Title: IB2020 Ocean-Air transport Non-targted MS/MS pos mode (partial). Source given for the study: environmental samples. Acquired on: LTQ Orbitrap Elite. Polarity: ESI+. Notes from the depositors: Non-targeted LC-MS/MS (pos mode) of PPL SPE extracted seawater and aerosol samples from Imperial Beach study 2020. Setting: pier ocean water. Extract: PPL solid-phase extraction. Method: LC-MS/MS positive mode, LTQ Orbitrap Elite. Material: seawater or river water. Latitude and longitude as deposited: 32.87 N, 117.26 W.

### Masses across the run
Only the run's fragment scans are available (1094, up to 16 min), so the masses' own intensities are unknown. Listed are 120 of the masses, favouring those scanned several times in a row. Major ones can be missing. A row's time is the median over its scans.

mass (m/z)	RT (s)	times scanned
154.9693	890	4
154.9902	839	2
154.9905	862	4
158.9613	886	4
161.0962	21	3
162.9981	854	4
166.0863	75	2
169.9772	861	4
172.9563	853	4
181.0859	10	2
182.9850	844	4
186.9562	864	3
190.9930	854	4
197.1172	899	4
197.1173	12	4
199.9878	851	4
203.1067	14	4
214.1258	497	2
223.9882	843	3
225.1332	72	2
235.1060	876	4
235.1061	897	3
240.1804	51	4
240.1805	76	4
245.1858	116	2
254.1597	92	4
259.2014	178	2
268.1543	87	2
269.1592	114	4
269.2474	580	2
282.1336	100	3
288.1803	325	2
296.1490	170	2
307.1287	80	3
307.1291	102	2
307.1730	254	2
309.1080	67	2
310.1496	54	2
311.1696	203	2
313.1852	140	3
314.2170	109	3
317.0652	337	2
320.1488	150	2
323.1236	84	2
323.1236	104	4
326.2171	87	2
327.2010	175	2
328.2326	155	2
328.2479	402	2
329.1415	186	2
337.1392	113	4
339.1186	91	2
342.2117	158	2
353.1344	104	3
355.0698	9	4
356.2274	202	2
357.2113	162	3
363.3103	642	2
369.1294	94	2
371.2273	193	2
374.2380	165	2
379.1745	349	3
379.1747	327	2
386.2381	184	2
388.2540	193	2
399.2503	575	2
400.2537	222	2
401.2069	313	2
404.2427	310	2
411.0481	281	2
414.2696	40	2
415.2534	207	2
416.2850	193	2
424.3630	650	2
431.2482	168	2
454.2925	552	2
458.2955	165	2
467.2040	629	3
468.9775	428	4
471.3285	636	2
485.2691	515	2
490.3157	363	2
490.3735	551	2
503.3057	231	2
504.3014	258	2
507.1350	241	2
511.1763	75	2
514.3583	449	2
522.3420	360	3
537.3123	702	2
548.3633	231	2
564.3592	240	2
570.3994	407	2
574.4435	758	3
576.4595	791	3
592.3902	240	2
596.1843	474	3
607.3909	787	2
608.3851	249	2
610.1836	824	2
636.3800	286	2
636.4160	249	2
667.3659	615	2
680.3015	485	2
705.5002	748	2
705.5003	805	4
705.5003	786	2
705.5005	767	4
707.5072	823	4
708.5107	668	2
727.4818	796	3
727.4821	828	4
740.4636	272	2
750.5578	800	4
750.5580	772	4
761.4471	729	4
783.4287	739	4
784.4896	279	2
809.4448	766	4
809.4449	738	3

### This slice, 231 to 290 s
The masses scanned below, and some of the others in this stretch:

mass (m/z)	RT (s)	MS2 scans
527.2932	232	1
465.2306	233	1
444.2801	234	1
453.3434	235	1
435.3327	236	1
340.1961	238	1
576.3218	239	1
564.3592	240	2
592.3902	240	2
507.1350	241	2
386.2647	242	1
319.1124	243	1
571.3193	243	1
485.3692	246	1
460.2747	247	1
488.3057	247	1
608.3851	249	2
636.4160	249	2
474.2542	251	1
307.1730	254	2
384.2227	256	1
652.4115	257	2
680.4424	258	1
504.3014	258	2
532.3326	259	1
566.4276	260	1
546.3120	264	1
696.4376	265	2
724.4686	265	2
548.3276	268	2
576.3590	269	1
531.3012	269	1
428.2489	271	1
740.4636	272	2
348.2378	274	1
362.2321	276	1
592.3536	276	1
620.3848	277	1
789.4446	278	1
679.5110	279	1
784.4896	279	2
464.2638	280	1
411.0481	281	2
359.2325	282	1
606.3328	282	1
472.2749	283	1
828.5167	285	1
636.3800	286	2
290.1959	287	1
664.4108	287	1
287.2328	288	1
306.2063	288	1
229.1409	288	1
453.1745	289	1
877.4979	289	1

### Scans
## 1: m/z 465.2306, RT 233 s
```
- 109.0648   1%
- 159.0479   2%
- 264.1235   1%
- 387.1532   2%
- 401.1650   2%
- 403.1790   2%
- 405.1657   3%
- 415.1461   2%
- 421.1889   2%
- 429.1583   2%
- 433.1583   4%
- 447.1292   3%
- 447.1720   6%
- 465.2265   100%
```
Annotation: Ion formula probably C19H38NaO11+. Another ion of the same compound would help confirm this.

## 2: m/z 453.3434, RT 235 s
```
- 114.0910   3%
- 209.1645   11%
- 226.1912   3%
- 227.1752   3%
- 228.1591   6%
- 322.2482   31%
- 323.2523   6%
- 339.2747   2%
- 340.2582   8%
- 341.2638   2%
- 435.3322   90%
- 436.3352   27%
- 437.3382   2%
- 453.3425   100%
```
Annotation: Tentatively O=C1CCCCCNC(=O)CCCCCNC(=O)CCCCCNC(=O)CCCCCN1 (C24H44N4O4, [M+H]+). Class: Lactams.
Structure candidates for C24H44N4O4 [M+H]+, most likely first:
  O=C1CCCCCNC(=O)CCCCCNC(=O)CCCCCNC(=O)CCCCCN1 (65%)
  something else (35%)
Peak assignments:
  209.1645: C12H21N2O+
  228.1591: C12H22NO3+
  322.2482: C18H32N3O2+
  340.2582: C18H34N3O3+
  435.3322: C24H43N4O3+ (loss of H2O)
  453.3425: C24H45N4O4+ precursor

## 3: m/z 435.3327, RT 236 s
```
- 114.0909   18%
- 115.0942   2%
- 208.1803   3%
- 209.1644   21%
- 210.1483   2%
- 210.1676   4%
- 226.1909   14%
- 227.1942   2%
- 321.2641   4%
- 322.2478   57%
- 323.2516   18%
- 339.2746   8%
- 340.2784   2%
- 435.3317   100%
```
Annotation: Comes out with scan 2, and together they fit one molecule, C24H44N4O4, as [M+H]+ there and [M+H-H2O]+ here. So this ion is probably C24H43N4O3+.
Peak assignments:
  114.0909: C6H12NO+
  208.1803: C12H22N3+
  209.1644: C12H21N2O+
  210.1483: C12H20NO2+
  226.1909: C12H24N3O+
  321.2641: C18H33N4O+
  322.2478: C18H32N3O2+
  339.2746: C18H35N4O2+ (loss of C6H8O)
  435.3317: C24H43N4O3+ precursor

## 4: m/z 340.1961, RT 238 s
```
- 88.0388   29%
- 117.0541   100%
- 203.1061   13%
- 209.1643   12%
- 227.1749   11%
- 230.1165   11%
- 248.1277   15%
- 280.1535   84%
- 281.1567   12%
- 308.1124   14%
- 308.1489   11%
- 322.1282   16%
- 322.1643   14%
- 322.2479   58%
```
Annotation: Ion formula probably C14H30NO8+.

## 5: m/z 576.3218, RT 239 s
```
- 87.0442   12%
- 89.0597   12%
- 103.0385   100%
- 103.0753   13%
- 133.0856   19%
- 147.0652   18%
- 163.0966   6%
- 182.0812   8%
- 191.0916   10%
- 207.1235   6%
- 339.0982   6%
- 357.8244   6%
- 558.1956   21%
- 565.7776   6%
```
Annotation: Ion C24H50NO14+, likely [M+NH4]+ of C24H46O14; structure open. Class: Carboxylic acids and derivatives.
Structure candidates for C24H46O14 [M+NH4]+, most likely first:
  COC(=O)CCOCCOCCOCCOCCOCCOCCOCCOCCOCCOCC(=O)O (27%)
  O=CCOCCOCCOCCOCCOCCOCCOCCOCCOCCOCCOCC(=O)O (14%)
  CC(=O)OCCOCCOCCOCCOCCOCCOCCOCCOCCOCCOCC(=O)O (14%)
  COC(=O)COCCOCCOCCOCCOCCOCCOCCOCCOCCOCC(=O)OC (4%)
  something else (41%)
Peak assignments:
  87.0442: C4H7O2+
  89.0597: C4H9O2+
  103.0385: C4H7O3+
  103.0753: C5H11O2+
  133.0856: C6H13O3+
  147.0652: C6H11O4+
  163.0966: C7H15O4+
  182.0812: C9H12NO3+

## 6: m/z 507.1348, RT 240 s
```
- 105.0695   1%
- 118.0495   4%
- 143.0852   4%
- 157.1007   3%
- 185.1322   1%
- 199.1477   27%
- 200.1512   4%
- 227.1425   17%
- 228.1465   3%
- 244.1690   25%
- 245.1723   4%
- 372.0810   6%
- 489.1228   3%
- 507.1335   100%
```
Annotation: Losses from the precursor: H2O to 489.1228. Small ions: 157.1007 C12H13+, 143.0852 C11H11+, 118.0495 C4H8NO3+.

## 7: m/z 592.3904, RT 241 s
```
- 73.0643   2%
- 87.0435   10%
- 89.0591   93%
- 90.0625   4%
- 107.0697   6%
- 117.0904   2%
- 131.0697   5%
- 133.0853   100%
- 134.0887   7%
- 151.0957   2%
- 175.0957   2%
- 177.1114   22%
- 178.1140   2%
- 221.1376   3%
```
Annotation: Ion C26H58NO13+, likely [M+NH4]+ of C26H54O13; structure open. Class: Organooxygen compounds.
Structure candidates for C26H54O13 [M+NH4]+, most likely first:
  CCOCCOCCOCCOCCOCCOCCOCCOCCOCCOCCOCCOCCO (43%)
  OCCOCCOCCOCCOCCOCCCCOCCOCCOCCOCCOCCOCCO (5%)
  something else (52%)
Peak assignments:
  87.0435: C4H7O2+
  89.0591: C4H9O2+
  107.0697: C4H11O3+
  131.0697: C6H11O3+
  133.0853: C6H13O3+
  177.1114: C8H17O4+

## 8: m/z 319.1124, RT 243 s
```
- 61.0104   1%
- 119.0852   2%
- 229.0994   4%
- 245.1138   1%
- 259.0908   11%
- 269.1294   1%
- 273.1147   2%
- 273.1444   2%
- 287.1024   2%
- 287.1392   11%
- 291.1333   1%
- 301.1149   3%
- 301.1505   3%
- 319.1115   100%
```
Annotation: Losses from the precursor: C2H4O2 to 259.0908. Small ions: 119.0852 C9H11+.

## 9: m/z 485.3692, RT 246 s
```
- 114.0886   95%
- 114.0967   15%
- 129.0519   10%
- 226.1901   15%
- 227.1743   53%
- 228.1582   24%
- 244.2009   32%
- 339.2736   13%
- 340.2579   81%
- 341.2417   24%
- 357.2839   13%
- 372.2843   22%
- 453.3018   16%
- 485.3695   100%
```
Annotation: Ion C25H49N4O5+, likely [M+H]+ of C25H48N4O5; structure open.
Peak assignments:
  226.1901: C12H24N3O+
  227.1743: C12H23N2O2+
  228.1582: C12H22NO3+
  244.2009: C12H26N3O2+
  339.2736: C18H35N4O2+
  340.2579: C18H34N3O3+
  341.2417: C18H33N2O4+
  357.2839: C18H37N4O3+
  372.2843: C19H38N3O4+
  485.3695: C25H49N4O5+ precursor

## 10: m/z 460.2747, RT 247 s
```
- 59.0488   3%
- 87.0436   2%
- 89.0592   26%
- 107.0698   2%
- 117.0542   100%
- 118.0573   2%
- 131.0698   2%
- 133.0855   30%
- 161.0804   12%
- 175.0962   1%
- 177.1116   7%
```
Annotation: Likely COC(=O)COCCOCCOCCOCCOCCOCCOCCOCCO (C19H38O11, [M+NH4]+). Class: Carboxylic acids and derivatives.
Structure candidates for C19H38O11 [M+NH4]+, most likely first:
  COC(=O)COCCOCCOCCOCCOCCOCCOCCOCCO (74%)
  O=C(O)CCOCCOCCOCCOCCOCCOCCOCCOCCO (5%)
  something else (21%)
Peak assignments:
  89.0592: C4H9O2+ (piece *CCOCCO)
  117.0542: C5H9O3+
  133.0855: C6H13O3+ (piece *CCOCCOCCO)
  161.0804: C7H13O4+
  177.1116: C8H17O4+ (piece *CCOCCOCCOCCO)

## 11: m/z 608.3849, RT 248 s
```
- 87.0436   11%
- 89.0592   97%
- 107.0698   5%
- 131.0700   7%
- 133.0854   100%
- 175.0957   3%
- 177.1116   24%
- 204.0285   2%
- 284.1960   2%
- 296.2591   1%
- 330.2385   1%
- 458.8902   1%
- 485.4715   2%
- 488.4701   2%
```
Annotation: HO-PEG13-OH, OCCOCCOCCOCCOCCOCCOCCOCCOCCOCCOCCOCCOCCO; C26H54O14, [M+NH4]+. No standard was run.
Structure candidates for C26H54O14 [M+NH4]+, most likely first:
  HO-PEG13-OH, OCCOCCOCCOCCOCCOCCOCCOCCOCCOCCOCCOCCOCCO (96%)
  something else (4%)
Peak assignments:
  87.0436: C4H7O2+
  89.0592: C4H9O2+ (piece *CCOCCO)
  107.0698: C4H11O3+ (piece *OCCOCCO)
  131.0700: C6H11O3+
  133.0854: C6H13O3+ (piece *CCOCCOCCO)
  177.1116: C8H17O4+ (piece *CCOCCOCCOCCO)

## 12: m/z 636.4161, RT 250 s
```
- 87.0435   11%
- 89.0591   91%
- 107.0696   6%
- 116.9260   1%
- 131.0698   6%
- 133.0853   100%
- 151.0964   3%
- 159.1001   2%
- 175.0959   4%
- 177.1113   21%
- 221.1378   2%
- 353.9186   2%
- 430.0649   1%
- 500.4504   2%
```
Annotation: Ion C28H62NO14+, likely [M+NH4]+ of C28H58O14; structure open.
Structure candidates for C28H58O14 [M+NH4]+, most likely first:
  CCOCCOCCOCCOCCOCCOCCOCCOCCOCCOCCOCCOCCOCCO (19%)
  OCCOCCOCCOCCOCCOCCOCCCCOCCOCCOCCOCCOCCOCCO (in silico) (13%)
  something else (68%)
Peak assignments:
  87.0435: C4H7O2+
  89.0591: C4H9O2+
  107.0696: C4H11O3+
  131.0698: C6H11O3+
  133.0853: C6H13O3+
  177.1113: C8H17O4+

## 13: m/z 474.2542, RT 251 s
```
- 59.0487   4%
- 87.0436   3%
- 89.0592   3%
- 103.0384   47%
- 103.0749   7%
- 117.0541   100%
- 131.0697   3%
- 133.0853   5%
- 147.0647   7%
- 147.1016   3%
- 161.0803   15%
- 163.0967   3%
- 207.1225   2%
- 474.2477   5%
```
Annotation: Likely COC(=O)COCCOCCOCCOCCOCCOCCOCCOCC(=O)O (C19H36O12, [M+NH4]+). Class: Carboxylic acids and derivatives.
Structure candidates for C19H36O12 [M+NH4]+, most likely first:
  COC(=O)COCCOCCOCCOCCOCCOCCOCCOCC(=O)O (72%)
  something else (28%)
Peak assignments:
  103.0384: C4H7O3+
  103.0749: C5H11O2+
  117.0541: C5H9O3+ (piece *CCOCC(=O)OC)
  133.0853: C6H13O3+
  147.0647: C6H11O4+
  161.0803: C7H13O4+ (piece *CCOCCOCC(=O)OC)
  474.2477: C19H40NO12+ precursor

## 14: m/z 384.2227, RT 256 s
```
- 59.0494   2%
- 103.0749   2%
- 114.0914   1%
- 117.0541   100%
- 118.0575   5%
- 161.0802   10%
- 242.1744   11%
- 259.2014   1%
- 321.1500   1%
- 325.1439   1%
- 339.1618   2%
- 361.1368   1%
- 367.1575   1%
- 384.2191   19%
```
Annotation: Tentatively CCOC(=O)CCOCCOCCOCCOCCOCC(=O)OC (C16H30O9, [M+NH4]+). Class: Carboxylic acids and derivatives.
Structure candidates for C16H30O9 [M+NH4]+, most likely first:
  CCOC(=O)CCOCCOCCOCCOCCOCC(=O)OC (65%)
  something else (35%)
Peak assignments:
  117.0541: C5H9O3+
  161.0802: C7H13O4+
  242.1744: C13H24NO3+
  384.2191: C16H34NO9+ precursor

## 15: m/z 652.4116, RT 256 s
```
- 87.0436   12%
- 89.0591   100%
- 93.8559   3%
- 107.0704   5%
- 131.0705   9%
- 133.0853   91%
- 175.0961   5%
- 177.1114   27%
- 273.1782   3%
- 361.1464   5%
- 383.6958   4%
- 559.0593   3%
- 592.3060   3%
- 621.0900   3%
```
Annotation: Tentative: HO-PEG14-OH (C28H58O15, [M+NH4]+), C(COCCOCCOCCOCCOCCOCCOCCOCCOCCOCCO)OCCOCCOCCO, or a close isomer.
Peak assignments:
  87.0436: C4H7O2+
  89.0591: C4H9O2+
  131.0705: C6H11O3+
  133.0853: C6H13O3+
  175.0961: C8H15O4+
  177.1114: C8H17O4+

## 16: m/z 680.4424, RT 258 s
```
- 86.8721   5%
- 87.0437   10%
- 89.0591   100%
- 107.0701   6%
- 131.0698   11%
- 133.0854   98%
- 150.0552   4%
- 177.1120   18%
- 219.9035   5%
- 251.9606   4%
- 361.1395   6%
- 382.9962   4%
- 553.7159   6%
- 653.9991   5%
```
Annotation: [M+NH4]+ of C30H62O15; a weak lead is OCCOCCOCCOCCOCCOCCOCCCCOCCOCCOCCOCCOCCOCCOCCO or something close to it. Class: Organooxygen compounds.
Peak assignments:
  87.0437: C4H7O2+
  89.0591: C4H9O2+
  107.0701: C4H11O3+
  131.0698: C6H11O3+
  133.0854: C6H13O3+
  150.0552: C8H8NO2+
  177.1120: C8H17O4+

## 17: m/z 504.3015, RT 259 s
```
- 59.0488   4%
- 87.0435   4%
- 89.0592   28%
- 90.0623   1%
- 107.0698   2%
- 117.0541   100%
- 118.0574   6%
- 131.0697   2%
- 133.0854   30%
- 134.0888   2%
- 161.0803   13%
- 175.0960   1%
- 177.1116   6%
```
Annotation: Likely COC(=O)COCCOCCOCCOCCOCCOCCOCCOCCOCCO (C21H42O12, [M+NH4]+). Class: Carboxylic acids and derivatives.
Structure candidates for C21H42O12 [M+NH4]+, most likely first:
  COC(=O)COCCOCCOCCOCCOCCOCCOCCOCCOCCO (79%)
  something else (21%)
Peak assignments:
  89.0592: C4H9O2+ (piece *CCOCCO)
  117.0541: C5H9O3+
  133.0854: C6H13O3+ (piece *CCOCCOCCO)
  161.0803: C7H13O4+
  177.1116: C8H17O4+ (piece *CCOCCOCCOCCO)

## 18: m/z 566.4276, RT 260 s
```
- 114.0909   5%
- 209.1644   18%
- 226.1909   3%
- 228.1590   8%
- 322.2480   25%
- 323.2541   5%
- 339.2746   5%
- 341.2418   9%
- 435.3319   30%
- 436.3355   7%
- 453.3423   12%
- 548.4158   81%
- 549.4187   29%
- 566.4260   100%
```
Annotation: Ion C30H56N5O5+, likely [M+H]+ of C30H55N5O5; structure open.
Structure candidates for C30H55N5O5 [M+H]+, most likely first:
  O=C1CCCCCNC(=O)CCCCCNC(=O)CCCCCNC(=O)CCCCCNC(=O)CCCCCN1 (45%)
  something else (55%)
Peak assignments:
  114.0909: C6H12NO+
  209.1644: C12H21N2O+
  226.1909: C12H24N3O+
  228.1590: C12H22NO3+
  322.2480: C18H32N3O2+
  339.2746: C18H35N4O2+
  341.2418: C18H33N2O4+
  435.3319: C24H43N4O3+
  453.3423: C24H45N4O4+
  548.4158: C30H54N5O4+ (loss of H2O)
  566.4260: C30H56N5O5+ precursor

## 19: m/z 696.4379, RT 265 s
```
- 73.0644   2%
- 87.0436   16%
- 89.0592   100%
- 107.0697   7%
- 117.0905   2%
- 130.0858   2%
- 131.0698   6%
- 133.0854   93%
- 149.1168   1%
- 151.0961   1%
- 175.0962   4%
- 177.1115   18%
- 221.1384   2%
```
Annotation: Likely HO-PEG15-OH, OCCOCCOCCOCCOCCOCCOCCOCCOCCOCCOCCOCCOCCOCCOCCO (C30H62O16, [M+NH4]+). Class: Organooxygen compounds.
Structure candidates for C30H62O16 [M+NH4]+, most likely first:
  HO-PEG15-OH, OCCOCCOCCOCCOCCOCCOCCOCCOCCOCCOCCOCCOCCOCCOCCO (89%)
  something else (11%)
Peak assignments:
  87.0436: C4H7O2+
  89.0592: C4H9O2+ (piece *CCOCCO)
  107.0697: C4H11O3+ (piece *OCCOCCO)
  131.0698: C6H11O3+
  133.0854: C6H13O3+ (piece *CCOCCOCCO)
  177.1115: C8H17O4+ (piece *CCOCCOCCOCCO)

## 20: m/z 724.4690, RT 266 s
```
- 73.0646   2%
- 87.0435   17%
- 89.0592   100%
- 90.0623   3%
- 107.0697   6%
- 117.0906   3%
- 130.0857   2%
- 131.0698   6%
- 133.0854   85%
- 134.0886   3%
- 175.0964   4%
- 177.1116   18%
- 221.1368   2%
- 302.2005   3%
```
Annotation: Ion formula probably C32H70NO16+.
Structure candidates for C32H66O16 [M+NH4]+, most likely first:
  OCCOCCOCCOCCOCCOCCOCCOCCCCOCCOCCOCCOCCOCCOCCOCCO (in silico) (11%)
  CCOCCOCCOCCOCCOCCOCCOCCOCCOCCOCCOCCOCCOCCOCCOCCO (4%)
  something else (85%)
Peak assignments:
  87.0435: C4H7O2+
  89.0592: C4H9O2+
  107.0697: C4H11O3+
  131.0698: C6H11O3+
  133.0854: C6H13O3+
  177.1116: C8H17O4+

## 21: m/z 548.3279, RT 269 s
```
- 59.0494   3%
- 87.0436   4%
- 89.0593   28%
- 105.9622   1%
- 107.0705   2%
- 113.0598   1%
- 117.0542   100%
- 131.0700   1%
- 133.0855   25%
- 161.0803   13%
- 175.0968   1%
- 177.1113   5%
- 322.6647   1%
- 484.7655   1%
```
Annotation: Likely COC(=O)COCCOCCOCCOCCOCCOCCOCCOCCOCCOCCO (C23H46O13, [M+NH4]+).
Structure candidates for C23H46O13 [M+NH4]+, most likely first:
  COC(=O)COCCOCCOCCOCCOCCOCCOCCOCCOCCOCCO (72%)
  O=C(O)CCOCCOCCOCCOCCOCCOCCOCCOCCOCCOCCO (4%)
  something else (24%)
Peak assignments:
  87.0436: C4H7O2+
  89.0593: C4H9O2+ (piece *CCOCCO)
  117.0542: C5H9O3+
  133.0855: C6H13O3+ (piece *CCOCCOCCO)
  161.0803: C7H13O4+
  177.1113: C8H17O4+ (piece *CCOCCOCCOCCO)

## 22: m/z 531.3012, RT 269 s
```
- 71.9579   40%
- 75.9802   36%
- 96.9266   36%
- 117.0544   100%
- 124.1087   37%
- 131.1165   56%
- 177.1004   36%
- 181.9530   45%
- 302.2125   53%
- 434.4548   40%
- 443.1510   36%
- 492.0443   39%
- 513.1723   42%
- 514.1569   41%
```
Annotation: Composition C23H47O13+; not identified further. This scan alone may not settle the call.

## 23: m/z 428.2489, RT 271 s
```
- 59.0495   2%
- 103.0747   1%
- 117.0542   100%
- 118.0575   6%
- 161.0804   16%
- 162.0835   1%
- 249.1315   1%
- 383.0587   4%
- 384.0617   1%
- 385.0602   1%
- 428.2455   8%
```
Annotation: Tentatively CCOC(=O)CCOCCOCCOCCOCCOCCOCC(=O)OC (C18H34O10, [M+NH4]+).
Structure candidates for C18H34O10 [M+NH4]+, most likely first:
  CCOC(=O)CCOCCOCCOCCOCCOCCOCC(=O)OC (51%)
  something else (49%)
Peak assignments:
  117.0542: C5H9O3+
  161.0804: C7H13O4+
  428.2455: C18H38NO10+ precursor

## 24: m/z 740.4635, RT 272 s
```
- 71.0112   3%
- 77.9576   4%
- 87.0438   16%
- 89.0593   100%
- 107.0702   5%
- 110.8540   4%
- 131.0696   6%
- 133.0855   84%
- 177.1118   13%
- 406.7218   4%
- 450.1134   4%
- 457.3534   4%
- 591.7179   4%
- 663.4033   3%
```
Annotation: Likely HO-PEG16-OH, OCCOCCOCCOCCOCCOCCOCCOCCOCCOCCOCCOCCOCCOCCOCCOCCO (C32H66O17, [M+NH4]+). Class: Organooxygen compounds.
Structure candidates for C32H66O17 [M+NH4]+, most likely first:
  HO-PEG16-OH, OCCOCCOCCOCCOCCOCCOCCOCCOCCOCCOCCOCCOCCOCCOCCOCCO (81%)
  something else (19%)
Peak assignments:
  87.0438: C4H7O2+
  89.0593: C4H9O2+ (piece *CCOCCO)
  107.0702: C4H11O3+ (piece *OCCOCCO)
  131.0696: C6H11O3+
  133.0855: C6H13O3+ (piece *CCOCCOCCO)
  177.1118: C8H17O4+ (piece *CCOCCOCCOCCO)

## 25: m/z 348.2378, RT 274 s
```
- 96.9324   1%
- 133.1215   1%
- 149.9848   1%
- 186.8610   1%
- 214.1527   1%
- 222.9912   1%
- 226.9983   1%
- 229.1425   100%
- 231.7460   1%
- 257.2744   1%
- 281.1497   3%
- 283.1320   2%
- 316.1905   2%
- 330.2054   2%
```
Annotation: Ion C17H34NO6+, likely [M+NH4]+ of C17H30O6; structure open. This scan alone may not settle the call.
Structure candidates for C17H30O6 [M+NH4]+, most likely first:
  (3-butanoyloxy-2-pentanoyloxypropyl) pentanoate, CCCCC(=O)OCC(COC(=O)CCC)OC(=O)CCCC (11%)
  something else (89%)
Peak assignments:
  229.1425: C12H21O4+

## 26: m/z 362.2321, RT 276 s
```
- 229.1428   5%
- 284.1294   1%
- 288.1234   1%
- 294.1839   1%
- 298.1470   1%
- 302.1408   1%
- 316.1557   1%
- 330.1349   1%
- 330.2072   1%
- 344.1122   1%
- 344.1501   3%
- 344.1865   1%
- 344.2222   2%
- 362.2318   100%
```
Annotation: Ion formula probably C21H32NO4+.

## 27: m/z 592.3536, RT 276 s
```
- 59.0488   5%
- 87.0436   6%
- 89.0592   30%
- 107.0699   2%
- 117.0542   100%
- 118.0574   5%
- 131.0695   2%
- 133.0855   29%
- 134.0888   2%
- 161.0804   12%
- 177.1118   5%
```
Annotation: Likely COC(=O)COCCOCCOCCOCCOCCOCCOCCOCCOCCOCCOCCO (C25H50O14, [M+NH4]+). Class: Carboxylic acids and derivatives.
Structure candidates for C25H50O14 [M+NH4]+, most likely first:
  COC(=O)COCCOCCOCCOCCOCCOCCOCCOCCOCCOCCOCCO (74%)
  something else (26%)
Peak assignments:
  59.0488: C3H7O+
  87.0436: C4H7O2+
  89.0592: C4H9O2+ (piece *CCOCCO)
  117.0542: C5H9O3+
  133.0855: C6H13O3+ (piece *CCOCCOCCO)
  161.0804: C7H13O4+
  177.1118: C8H17O4+ (piece *CCOCCOCCOCCO)

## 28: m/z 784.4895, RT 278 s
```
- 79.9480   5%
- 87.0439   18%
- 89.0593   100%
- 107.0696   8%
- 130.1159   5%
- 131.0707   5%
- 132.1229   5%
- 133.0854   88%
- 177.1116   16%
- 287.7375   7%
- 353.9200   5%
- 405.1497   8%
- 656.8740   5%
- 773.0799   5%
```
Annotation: Likely HO-PEG17-OH, OCCOCCOCCOCCOCCOCCOCCOCCOCCOCCOCCOCCOCCOCCOCCOCCOCCO (C34H70O18, [M+NH4]+).
Structure candidates for C34H70O18 [M+NH4]+, most likely first:
  HO-PEG17-OH, OCCOCCOCCOCCOCCOCCOCCOCCOCCOCCOCCOCCOCCOCCOCCOCCOCCO (86%)
  something else (14%)
Peak assignments:
  87.0439: C4H7O2+
  89.0593: C4H9O2+ (piece *CCOCCO)
  107.0696: C4H11O3+ (piece *OCCOCCO)
  133.0854: C6H13O3+ (piece *CCOCCOCCO)
  177.1116: C8H17O4+ (piece *CCOCCOCCOCCO)

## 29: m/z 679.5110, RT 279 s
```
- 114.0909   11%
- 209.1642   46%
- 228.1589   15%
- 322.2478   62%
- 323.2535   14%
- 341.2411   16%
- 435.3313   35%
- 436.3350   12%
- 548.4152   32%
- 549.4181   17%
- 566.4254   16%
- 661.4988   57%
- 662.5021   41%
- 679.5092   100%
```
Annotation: Ion formula probably C36H67N6O6+.
Peak assignments:
  114.0909: C6H12NO+
  209.1642: C12H21N2O+
  228.1589: C12H22NO3+
  322.2478: C18H32N3O2+
  341.2411: C18H33N2O4+
  435.3313: C24H43N4O3+
  548.4152: C30H54N5O4+
  566.4254: C30H56N5O5+
  661.4988: C36H65N6O5+ (loss of H2O)
  679.5092: C36H67N6O6+ precursor

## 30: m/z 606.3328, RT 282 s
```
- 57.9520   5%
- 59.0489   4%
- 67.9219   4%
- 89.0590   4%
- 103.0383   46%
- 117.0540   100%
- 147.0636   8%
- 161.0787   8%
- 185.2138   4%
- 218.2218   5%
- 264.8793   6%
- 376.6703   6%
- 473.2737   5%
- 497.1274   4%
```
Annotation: Tentatively COC(=O)COCCOCCOCCOCCOCCOCCOCCOCCOCCOCCOCC(=O)O (C25H48O15, [M+NH4]+).
Structure candidates for C25H48O15 [M+NH4]+, most likely first:
  COC(=O)COCCOCCOCCOCCOCCOCCOCCOCCOCCOCCOCC(=O)O (68%)
  something else (32%)
Peak assignments:
  59.0489: C3H7O+
  103.0383: C4H7O3+
  117.0540: C5H9O3+
  147.0636: C6H11O4+
  473.2737: C24H41O9+

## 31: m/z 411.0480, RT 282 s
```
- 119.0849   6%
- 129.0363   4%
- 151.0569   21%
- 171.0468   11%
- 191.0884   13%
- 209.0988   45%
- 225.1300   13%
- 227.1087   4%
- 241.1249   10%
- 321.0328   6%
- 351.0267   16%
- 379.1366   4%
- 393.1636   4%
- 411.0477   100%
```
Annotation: Losses from the precursor: C2H4O2 to 351.0267. Small ions: 119.0849 C9H11+. Tentative formulas, best first: C16H20BrN4O2S+, score 0.37.

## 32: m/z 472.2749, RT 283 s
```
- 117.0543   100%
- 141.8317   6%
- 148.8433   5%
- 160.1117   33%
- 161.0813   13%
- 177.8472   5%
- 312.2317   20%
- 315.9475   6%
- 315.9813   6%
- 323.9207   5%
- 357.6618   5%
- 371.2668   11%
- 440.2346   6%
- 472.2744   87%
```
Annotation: Composition C20H42NO11+; not identified further. This scan alone may not settle the call.
Peak assignments:
  117.0543: C5H9O3+
  160.1117: C11H14N+
  472.2744: C20H42NO11+ precursor

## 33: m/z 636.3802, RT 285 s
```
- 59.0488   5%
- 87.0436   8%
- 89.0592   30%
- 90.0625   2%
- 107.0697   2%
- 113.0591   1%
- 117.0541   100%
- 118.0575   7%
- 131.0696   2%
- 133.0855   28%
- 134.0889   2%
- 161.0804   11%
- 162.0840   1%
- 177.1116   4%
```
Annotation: Likely COC(=O)COCCOCCOCCOCCOCCOCCOCCOCCOCCOCCOCCOCCO (C27H54O15, [M+NH4]+). Class: Carboxylic acids and derivatives.
Structure candidates for C27H54O15 [M+NH4]+, most likely first:
  COC(=O)COCCOCCOCCOCCOCCOCCOCCOCCOCCOCCOCCOCCO (74%)
  O=C(O)CCOCCOCCOCCOCCOCCOCCOCCOCCOCCOCCOCCOCCO (6%)
  something else (20%)
Peak assignments:
  59.0488: C3H7O+
  87.0436: C4H7O2+
  89.0592: C4H9O2+ (piece *CCOCCO)
  117.0541: C5H9O3+
  133.0855: C6H13O3+ (piece *CCOCCOCCO)
  161.0804: C7H13O4+
  177.1116: C8H17O4+ (piece *CCOCCOCCOCCO)

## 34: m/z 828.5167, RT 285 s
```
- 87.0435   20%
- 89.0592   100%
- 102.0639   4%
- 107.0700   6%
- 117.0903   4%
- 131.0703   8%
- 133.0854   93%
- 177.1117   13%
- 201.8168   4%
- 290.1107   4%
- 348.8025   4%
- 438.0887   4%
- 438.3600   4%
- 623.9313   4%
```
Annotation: Tentatively OCCOCCOCCOCCOCCOCCOCCOCCOCCOCCOCCOCCOCCOCCOCCOCCOCCOCCO (C36H74O19, [M+NH4]+). Class: Organooxygen compounds.
Structure candidates for C36H74O19 [M+NH4]+, most likely first:
  OCCOCCOCCOCCOCCOCCOCCOCCOCCOCCOCCOCCOCCOCCOCCOCCOCCOCCO (69%)
  something else (31%)
Peak assignments:
  87.0435: C4H7O2+
  89.0592: C4H9O2+
  107.0700: C4H11O3+
  117.0903: C6H13O2+
  131.0703: C6H11O3+
  133.0854: C6H13O3+
  177.1117: C8H17O4+

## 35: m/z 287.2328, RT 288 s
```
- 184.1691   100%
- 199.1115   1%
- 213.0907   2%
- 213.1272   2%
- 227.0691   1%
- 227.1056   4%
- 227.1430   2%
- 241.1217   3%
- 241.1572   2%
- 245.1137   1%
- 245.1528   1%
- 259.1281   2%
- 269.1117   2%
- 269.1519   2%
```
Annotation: Ion formula probably C15H31N2O3+. Class: Carboxylic acids and derivatives.
Structure candidates for C15H30N2O3 [M+H]+, most likely first:
  carboxymethyl-dimethyl-[3-(octanoylamino)propyl]azanium, CCCCCCCC(=O)NCCC[N+](C)(C)CC(=O)[O-] (49%)
  something else (51%)
Peak assignments:
  184.1691: C11H22NO+

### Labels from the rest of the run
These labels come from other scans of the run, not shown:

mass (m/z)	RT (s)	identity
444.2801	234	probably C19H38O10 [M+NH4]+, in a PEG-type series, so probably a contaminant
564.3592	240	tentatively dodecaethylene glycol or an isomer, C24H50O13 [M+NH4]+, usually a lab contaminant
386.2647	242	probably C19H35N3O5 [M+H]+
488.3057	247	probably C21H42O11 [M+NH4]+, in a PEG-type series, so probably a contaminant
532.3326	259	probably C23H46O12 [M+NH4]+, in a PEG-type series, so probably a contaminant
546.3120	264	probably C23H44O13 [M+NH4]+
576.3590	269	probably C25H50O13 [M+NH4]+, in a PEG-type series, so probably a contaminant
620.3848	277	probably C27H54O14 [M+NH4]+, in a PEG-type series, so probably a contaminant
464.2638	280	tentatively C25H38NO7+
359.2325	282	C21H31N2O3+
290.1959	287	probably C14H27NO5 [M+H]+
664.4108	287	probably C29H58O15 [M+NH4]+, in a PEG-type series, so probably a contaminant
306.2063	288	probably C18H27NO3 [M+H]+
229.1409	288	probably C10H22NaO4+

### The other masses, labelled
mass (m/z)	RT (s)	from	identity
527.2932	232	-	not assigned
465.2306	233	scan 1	tentatively C19H38NaO11+
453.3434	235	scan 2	tentatively O=C1CCCCCNC(=O)CCCCCNC(=O)CCCCCNC(=O)CCCCCN1, C24H44N4O4 [M+H]+, usually a lab contaminant
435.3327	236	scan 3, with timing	probably [M+H-H2O]+ of the molecule that gives 453.3434 (tentatively O=C1CCCCCNC(=O)CCCCCNC(=O)CCCCCNC(=O)CCCCCN1), usually a lab contaminant
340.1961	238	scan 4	tentatively C14H30NO8+
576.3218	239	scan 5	probably C24H46O14 [M+NH4]+
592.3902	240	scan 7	probably C26H54O13 [M+NH4]+, in a PEG-type series, so probably a contaminant
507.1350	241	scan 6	not assigned
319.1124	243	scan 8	not assigned
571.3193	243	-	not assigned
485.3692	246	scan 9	probably C25H48N4O5 [M+H]+
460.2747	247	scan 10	likely COC(=O)COCCOCCOCCOCCOCCOCCOCCOCCO, C19H38O11 [M+NH4]+, usually a lab contaminant
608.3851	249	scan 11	HO-PEG13-OH, C26H54O14 [M+NH4]+, usually a lab contaminant
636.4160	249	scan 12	probably C28H58O14 [M+NH4]+, in a PEG-type series, so probably a contaminant
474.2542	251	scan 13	likely COC(=O)COCCOCCOCCOCCOCCOCCOCCOCC(=O)O, C19H36O12 [M+NH4]+, usually a lab contaminant
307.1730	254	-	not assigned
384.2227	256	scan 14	tentatively CCOC(=O)CCOCCOCCOCCOCCOCC(=O)OC, C16H30O9 [M+NH4]+, usually a lab contaminant
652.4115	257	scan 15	tentatively HO-PEG14-OH or an isomer, C28H58O15 [M+NH4]+, usually a lab contaminant
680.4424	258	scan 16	tentatively OCCOCCOCCOCCOCCOCCOCCCCOCCOCCOCCOCCOCCOCCOCCO or an isomer, C30H62O15 [M+NH4]+, usually a lab contaminant
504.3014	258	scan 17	likely COC(=O)COCCOCCOCCOCCOCCOCCOCCOCCOCCO, C21H42O12 [M+NH4]+, usually a lab contaminant
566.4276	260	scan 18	probably C30H55N5O5 [M+H]+
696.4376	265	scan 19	likely HO-PEG15-OH, C30H62O16 [M+NH4]+, usually a lab contaminant
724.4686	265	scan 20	tentatively C32H70NO16+, in a PEG-type series, so probably a contaminant
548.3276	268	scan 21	likely COC(=O)COCCOCCOCCOCCOCCOCCOCCOCCOCCOCCO, C23H46O13 [M+NH4]+, usually a lab contaminant
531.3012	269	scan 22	probably C23H47O13+
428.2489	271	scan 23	tentatively CCOC(=O)CCOCCOCCOCCOCCOCCOCC(=O)OC, C18H34O10 [M+NH4]+, usually a lab contaminant
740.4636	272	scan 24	likely HO-PEG16-OH, C32H66O17 [M+NH4]+, usually a lab contaminant
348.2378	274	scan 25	probably C17H30O6 [M+NH4]+
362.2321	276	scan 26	tentatively C21H32NO4+
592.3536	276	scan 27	likely COC(=O)COCCOCCOCCOCCOCCOCCOCCOCCOCCOCCOCCO, C25H50O14 [M+NH4]+, usually a lab contaminant
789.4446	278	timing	probably [M+Na]+ of the molecule that gives 784.4896 (likely HO-PEG17-OH), usually a lab contaminant
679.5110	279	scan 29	tentatively C36H67N6O6+
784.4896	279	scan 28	likely HO-PEG17-OH, C34H70O18 [M+NH4]+, usually a lab contaminant
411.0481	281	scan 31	not assigned
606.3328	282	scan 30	tentatively COC(=O)COCCOCCOCCOCCOCCOCCOCCOCCOCCOCCOCC(=O)O, C25H48O15 [M+NH4]+, usually a lab contaminant
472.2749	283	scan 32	probably C20H42NO11+
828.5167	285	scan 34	tentatively OCCOCCOCCOCCOCCOCCOCCOCCOCCOCCOCCOCCOCCOCCOCCOCCOCCOCCO, C36H74O19 [M+NH4]+, usually a lab contaminant
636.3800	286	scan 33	likely COC(=O)COCCOCCOCCOCCOCCOCCOCCOCCOCCOCCOCCOCCO, C27H54O15 [M+NH4]+, usually a lab contaminant
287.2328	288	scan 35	tentatively C15H31N2O3+
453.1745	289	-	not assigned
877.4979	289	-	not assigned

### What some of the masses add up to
- At 235 s, 2 masses probably come from one molecule, tentatively O=C1CCCCCNC(=O)CCCCCNC(=O)CCCCCNC(=O)CCCCCN1 (C24H44N4O4), usually a lab contaminant: 453.3434 [M+H]+ and 435.3327 [M+H-H2O]+.
- At 279 s, 2 masses probably come from one molecule, likely HO-PEG17-OH (C34H70O18), usually a lab contaminant: 784.4896 [M+NH4]+ and 789.4446 [M+Na]+.